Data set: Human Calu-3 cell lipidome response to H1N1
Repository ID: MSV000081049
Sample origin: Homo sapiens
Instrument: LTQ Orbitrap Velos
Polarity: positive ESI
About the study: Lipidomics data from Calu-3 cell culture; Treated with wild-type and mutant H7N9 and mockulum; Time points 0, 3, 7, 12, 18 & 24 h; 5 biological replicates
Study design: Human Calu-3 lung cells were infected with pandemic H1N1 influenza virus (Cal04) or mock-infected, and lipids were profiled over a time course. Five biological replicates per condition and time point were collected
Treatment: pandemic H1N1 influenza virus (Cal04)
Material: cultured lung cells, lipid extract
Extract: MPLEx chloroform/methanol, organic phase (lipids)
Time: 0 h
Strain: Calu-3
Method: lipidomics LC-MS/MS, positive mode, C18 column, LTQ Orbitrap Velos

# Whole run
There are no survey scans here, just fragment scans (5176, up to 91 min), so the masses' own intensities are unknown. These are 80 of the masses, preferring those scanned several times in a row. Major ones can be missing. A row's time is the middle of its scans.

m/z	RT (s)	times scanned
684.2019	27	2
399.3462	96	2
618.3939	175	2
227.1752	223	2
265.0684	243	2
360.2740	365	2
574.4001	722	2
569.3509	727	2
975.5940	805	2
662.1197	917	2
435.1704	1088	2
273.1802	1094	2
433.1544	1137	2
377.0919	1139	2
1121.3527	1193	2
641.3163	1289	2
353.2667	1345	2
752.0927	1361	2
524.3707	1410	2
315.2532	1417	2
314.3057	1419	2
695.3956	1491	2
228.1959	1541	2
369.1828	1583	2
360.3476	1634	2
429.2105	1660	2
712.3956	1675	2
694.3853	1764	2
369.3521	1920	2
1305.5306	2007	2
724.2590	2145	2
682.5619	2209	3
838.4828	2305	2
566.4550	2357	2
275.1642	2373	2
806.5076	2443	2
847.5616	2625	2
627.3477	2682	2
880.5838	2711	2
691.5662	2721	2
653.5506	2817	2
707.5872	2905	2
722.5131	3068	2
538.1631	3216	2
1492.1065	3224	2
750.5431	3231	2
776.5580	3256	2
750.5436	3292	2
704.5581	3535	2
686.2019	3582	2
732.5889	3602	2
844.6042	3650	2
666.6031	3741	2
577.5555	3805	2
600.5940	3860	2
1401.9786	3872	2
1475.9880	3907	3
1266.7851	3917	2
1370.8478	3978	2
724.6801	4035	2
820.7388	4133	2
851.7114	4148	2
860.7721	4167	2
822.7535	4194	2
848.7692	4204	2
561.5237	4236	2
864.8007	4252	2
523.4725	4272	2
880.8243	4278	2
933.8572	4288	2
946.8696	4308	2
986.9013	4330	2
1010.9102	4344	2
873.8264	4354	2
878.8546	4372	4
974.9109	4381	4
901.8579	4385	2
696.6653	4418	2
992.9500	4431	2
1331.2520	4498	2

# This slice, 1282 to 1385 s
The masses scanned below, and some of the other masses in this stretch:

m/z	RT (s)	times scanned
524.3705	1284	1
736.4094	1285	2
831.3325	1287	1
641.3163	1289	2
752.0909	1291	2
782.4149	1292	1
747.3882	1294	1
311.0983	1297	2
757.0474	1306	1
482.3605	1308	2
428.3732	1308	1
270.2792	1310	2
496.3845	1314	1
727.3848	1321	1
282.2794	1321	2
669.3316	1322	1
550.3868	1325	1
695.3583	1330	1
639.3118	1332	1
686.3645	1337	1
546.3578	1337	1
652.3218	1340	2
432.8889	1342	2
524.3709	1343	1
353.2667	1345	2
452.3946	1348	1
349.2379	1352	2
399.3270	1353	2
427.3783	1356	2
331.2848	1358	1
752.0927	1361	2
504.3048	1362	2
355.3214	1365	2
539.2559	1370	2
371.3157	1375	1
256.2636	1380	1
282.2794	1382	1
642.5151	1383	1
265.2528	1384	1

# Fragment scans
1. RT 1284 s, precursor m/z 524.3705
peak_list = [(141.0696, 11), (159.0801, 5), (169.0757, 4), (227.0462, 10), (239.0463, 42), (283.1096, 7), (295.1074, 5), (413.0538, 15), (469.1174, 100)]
Composition C26H55NO7P+; not identified further. Some main peaks are unassigned, so the spectrum may be mixed.

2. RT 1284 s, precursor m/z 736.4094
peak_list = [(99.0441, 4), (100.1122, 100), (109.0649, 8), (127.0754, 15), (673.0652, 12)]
Fragments with one fitting formula: 127.0754 C7H11O2+, 109.0649 C7H9O+, 100.1122 C6H14N+. Tentative formulas, best first: C33H63NNaO15+, score 0.23; C35H62NO15+, score 0.10. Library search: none.

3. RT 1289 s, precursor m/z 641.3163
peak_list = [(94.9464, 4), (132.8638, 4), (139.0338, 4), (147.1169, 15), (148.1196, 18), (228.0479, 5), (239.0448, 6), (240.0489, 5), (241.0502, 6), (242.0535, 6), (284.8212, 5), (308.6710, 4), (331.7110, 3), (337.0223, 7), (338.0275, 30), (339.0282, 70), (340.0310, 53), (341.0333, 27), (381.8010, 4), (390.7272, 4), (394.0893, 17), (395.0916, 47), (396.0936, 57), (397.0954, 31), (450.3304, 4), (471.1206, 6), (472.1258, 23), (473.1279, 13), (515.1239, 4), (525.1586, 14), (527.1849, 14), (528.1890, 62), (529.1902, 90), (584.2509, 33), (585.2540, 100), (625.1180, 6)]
Losses from the precursor: C4H8 to 585.2540. Fragments with one fitting formula: 147.1169 C11H15+. No formula scored well. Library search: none.

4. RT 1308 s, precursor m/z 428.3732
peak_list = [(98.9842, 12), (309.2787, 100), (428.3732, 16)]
Composition C25H50NO4+; not identified further.
Peaks: 428.3732 C25H50NO4+ precursor | 309.2787 C20H37O2+

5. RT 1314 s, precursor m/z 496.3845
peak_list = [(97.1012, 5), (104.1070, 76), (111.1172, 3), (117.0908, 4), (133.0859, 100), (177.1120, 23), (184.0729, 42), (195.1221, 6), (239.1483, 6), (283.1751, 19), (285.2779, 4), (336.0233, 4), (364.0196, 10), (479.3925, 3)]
Fragments with one fitting formula: 133.0859 C6H13O3+, 104.1070 C5H14NO+, 97.1012 C7H13+. Possible markers: 133.0859 (polyethylene glycol unit), 104.1070 (choline). No formula scored well. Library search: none.

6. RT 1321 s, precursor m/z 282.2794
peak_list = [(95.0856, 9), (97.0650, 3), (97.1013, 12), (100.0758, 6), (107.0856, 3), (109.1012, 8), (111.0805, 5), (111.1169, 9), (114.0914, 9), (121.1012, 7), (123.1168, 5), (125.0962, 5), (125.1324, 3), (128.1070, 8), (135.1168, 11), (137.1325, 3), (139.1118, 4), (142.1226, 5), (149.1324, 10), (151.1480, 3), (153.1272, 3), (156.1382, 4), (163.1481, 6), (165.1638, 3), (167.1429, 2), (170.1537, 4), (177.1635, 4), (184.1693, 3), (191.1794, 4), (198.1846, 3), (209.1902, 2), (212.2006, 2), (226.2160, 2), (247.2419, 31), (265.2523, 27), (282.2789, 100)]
C18H35NO, seen as [M+H]+: FA 18:1 amide. Double-bond position and branching are not determined. Class: fatty acid amide.
Peaks: 282.2789 C18H36NO+ precursor | 265.2523 C18H33O+ (NH3 lost) | 247.2419 C18H31+ (H2O + NH3 lost) | 226.2160 C14H28NO+ (C4H8 lost) | 212.2006 C13H26NO+ (C5H10 lost) | 198.1846 C12H24NO+ (C6H12 lost) | 184.1693 C11H22NO+ (C7H14 lost) | 170.1537 C10H20NO+ | 167.1429 C11H19O+ | 165.1638 C12H21+ | 156.1382 C9H18NO+ | 153.1272 C10H17O+ | 151.1480 C11H19+ | 149.1324 C11H17+ | 142.1226 C8H16NO+ | 139.1118 C9H15O+ | 137.1325 C10H17+ | 135.1168 C10H15+ | 128.1070 C7H14NO+ | 125.1324 C9H17+ | 125.0962 C8H13O+ | 123.1168 C9H15+ | 121.1012 C9H13+ | 114.0914 C6H12NO+ | 111.1169 C8H15+ | 111.0805 C7H11O+ | 109.1012 C8H13+ | 107.0856 C8H11+ | 100.0758 C5H10NO+ | 97.1013 C7H13+ | 97.0650 C6H9O+ | 95.0856 C7H11+

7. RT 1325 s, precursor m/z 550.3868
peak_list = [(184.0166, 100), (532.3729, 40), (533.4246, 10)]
Tentatively the lipid LPC 20:1 (C28H56NO7P, [M+H]+).
Peaks: 184.0166 C7H7NO3P+

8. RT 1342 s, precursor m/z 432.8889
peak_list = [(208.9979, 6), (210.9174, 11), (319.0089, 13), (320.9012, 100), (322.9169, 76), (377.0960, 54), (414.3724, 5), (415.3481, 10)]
Reads as inorganic or metal-containing ion.

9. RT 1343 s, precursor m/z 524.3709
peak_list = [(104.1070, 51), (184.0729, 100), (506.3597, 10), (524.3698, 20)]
Level 3: LPC 18:0 | C26H54NO7P | [M+H]+.
Peaks: 524.3698 C26H55NO7P+ precursor | 506.3597 C26H53NO6P+ (H2O lost) | 184.0729 C5H15NO4P+ | 104.1070 C5H14NO+

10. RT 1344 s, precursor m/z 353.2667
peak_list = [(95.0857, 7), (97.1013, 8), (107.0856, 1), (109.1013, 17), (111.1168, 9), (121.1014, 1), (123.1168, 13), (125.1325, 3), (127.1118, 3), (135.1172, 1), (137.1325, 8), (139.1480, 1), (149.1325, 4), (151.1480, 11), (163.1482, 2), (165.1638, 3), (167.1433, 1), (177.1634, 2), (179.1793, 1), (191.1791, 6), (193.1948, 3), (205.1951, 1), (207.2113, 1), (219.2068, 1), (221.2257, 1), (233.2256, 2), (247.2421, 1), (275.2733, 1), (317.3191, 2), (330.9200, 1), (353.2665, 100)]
Fragments with one fitting formula: 151.1480 C11H19+, 149.1325 C11H17+, 137.1325 C10H17+, 135.1172 C10H15+, 127.1118 C8H15O+, 125.1325 C9H17+, 123.1168 C9H15+, 121.1014 C9H13+, 111.1168 C8H15+, 109.1013 C8H13+, 97.1013 C7H13+, 95.0857 C7H11+. Tentative formulas, best first: C19H38NaO4+, score 0.10. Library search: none.

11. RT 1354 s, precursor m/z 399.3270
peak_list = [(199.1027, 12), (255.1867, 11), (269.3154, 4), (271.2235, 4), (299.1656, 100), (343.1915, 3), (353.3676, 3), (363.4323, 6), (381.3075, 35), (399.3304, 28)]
Composition C27H43O2+; not identified further. This scan alone may not settle the call. Some main peaks are unassigned, so the spectrum may be mixed.

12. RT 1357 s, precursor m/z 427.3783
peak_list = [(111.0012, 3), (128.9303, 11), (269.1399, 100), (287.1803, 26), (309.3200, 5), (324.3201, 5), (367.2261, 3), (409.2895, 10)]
Composition C26H51O4+; not identified further. This scan alone may not settle the call. Some main peaks are unassigned, so the spectrum may be mixed.

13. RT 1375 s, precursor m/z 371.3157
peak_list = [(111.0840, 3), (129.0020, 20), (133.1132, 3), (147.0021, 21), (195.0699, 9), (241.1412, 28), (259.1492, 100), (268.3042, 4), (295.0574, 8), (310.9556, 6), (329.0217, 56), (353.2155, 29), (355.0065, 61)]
Composition C22H43O4+; not identified further. This scan alone may not settle the call. Some main peaks are unassigned, so the spectrum may be mixed.

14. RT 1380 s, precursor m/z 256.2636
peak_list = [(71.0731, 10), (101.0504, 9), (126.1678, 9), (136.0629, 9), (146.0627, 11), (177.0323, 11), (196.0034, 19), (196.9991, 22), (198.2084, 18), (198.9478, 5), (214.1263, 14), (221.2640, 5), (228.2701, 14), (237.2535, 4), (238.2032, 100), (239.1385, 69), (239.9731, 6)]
Best ion formula, uncertain: C16H34NO+.

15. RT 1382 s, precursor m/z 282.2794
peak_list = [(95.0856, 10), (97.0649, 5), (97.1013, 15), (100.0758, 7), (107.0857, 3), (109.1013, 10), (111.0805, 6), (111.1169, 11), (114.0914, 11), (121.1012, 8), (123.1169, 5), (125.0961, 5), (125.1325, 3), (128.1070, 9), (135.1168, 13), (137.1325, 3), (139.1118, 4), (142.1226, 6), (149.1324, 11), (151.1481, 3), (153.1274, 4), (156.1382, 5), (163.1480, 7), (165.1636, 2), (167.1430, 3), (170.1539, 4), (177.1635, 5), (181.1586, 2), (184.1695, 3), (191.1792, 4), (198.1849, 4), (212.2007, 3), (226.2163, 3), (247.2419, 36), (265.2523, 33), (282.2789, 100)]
Tentatively the lipid FA 18:1 amide (C18H35NO, [M+H]+).
Peaks: 282.2789 C18H36NO+ precursor | 265.2523 C18H33O+ (NH3 lost) | 247.2419 C18H31+ (H2O + NH3 lost) | 226.2163 C14H28NO+ (C4H8 lost) | 212.2007 C13H26NO+ (C5H10 lost) | 198.1849 C12H24NO+ (C6H12 lost) | 184.1695 C11H22NO+ (C7H14 lost) | 181.1586 C12H21O+ | 170.1539 C10H20NO+ | 167.1430 C11H19O+ | 165.1636 C12H21+ | 156.1382 C9H18NO+ | 153.1274 C10H17O+ | 151.1481 C11H19+ | 149.1324 C11H17+ | 142.1226 C8H16NO+ | 139.1118 C9H15O+ | 137.1325 C10H17+ | 135.1168 C10H15+ | 128.1070 C7H14NO+ | 125.1325 C9H17+ | 125.0961 C8H13O+ | 123.1169 C9H15+ | 121.1012 C9H13+ | 114.0914 C6H12NO+ | 111.1169 C8H15+ | 111.0805 C7H11O+ | 109.1013 C8H13+ | 107.0857 C8H11+ | 100.0758 C5H10NO+ | 97.1013 C7H13+ | 97.0649 C6H9O+ | 95.0856 C7H11+

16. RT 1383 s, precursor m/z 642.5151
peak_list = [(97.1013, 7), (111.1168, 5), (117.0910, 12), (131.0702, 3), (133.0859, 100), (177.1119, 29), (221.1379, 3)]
Likely formula C33H68O10 ([M+NH4]+, ion C33H72NO10+). Class: Organooxygen compounds.
Peaks: 177.1119 C8H17O4+ | 133.0859 C6H13O3+ | 117.0910 C6H13O2+ | 111.1168 C8H15+ | 97.1013 C7H13+

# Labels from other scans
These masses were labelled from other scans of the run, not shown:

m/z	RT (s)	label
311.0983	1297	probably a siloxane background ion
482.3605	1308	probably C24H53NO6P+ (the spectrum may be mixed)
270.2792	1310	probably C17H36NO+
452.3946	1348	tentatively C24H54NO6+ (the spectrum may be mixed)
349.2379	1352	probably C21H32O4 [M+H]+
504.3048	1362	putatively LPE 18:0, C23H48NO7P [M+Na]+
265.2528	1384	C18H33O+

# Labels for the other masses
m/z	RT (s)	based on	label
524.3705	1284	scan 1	probably C26H55NO7P+ (the spectrum may be mixed)
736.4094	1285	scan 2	unassigned
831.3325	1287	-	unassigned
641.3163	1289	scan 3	unassigned
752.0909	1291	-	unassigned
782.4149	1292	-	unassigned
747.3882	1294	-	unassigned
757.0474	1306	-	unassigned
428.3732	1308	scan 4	C25H50NO4+
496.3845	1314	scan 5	unassigned
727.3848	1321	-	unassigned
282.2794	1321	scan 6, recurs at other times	putatively FA 18:1 amide, C18H35NO [M+H]+, usually a lab contaminant (perhaps background, or a peak's tail)
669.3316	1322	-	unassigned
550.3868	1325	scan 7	tentatively LPC 20:1, C28H56NO7P [M+H]+
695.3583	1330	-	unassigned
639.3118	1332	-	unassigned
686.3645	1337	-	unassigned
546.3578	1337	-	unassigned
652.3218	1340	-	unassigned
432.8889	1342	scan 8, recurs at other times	probably an inorganic or metal-containing ion (perhaps background, or a peak's tail)
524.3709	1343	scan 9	LPC 18:0, C26H54NO7P [M+H]+
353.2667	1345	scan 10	unassigned
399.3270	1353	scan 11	probably C27H43O2+ (the spectrum may be mixed)
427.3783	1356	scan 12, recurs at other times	probably C26H51O4+ (the spectrum may be mixed) (perhaps background, or a peak's tail)
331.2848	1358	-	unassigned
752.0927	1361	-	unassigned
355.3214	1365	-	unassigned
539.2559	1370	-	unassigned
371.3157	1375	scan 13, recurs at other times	probably C22H43O4+ (the spectrum may be mixed) (perhaps background, or a peak's tail)
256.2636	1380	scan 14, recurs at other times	tentatively C16H34NO+ (perhaps background, or a peak's tail)
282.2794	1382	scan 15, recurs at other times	tentatively FA 18:1 amide, C18H35NO [M+H]+, usually a lab contaminant (perhaps background, or a peak's tail)
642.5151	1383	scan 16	probably C33H68O10 [M+NH4]+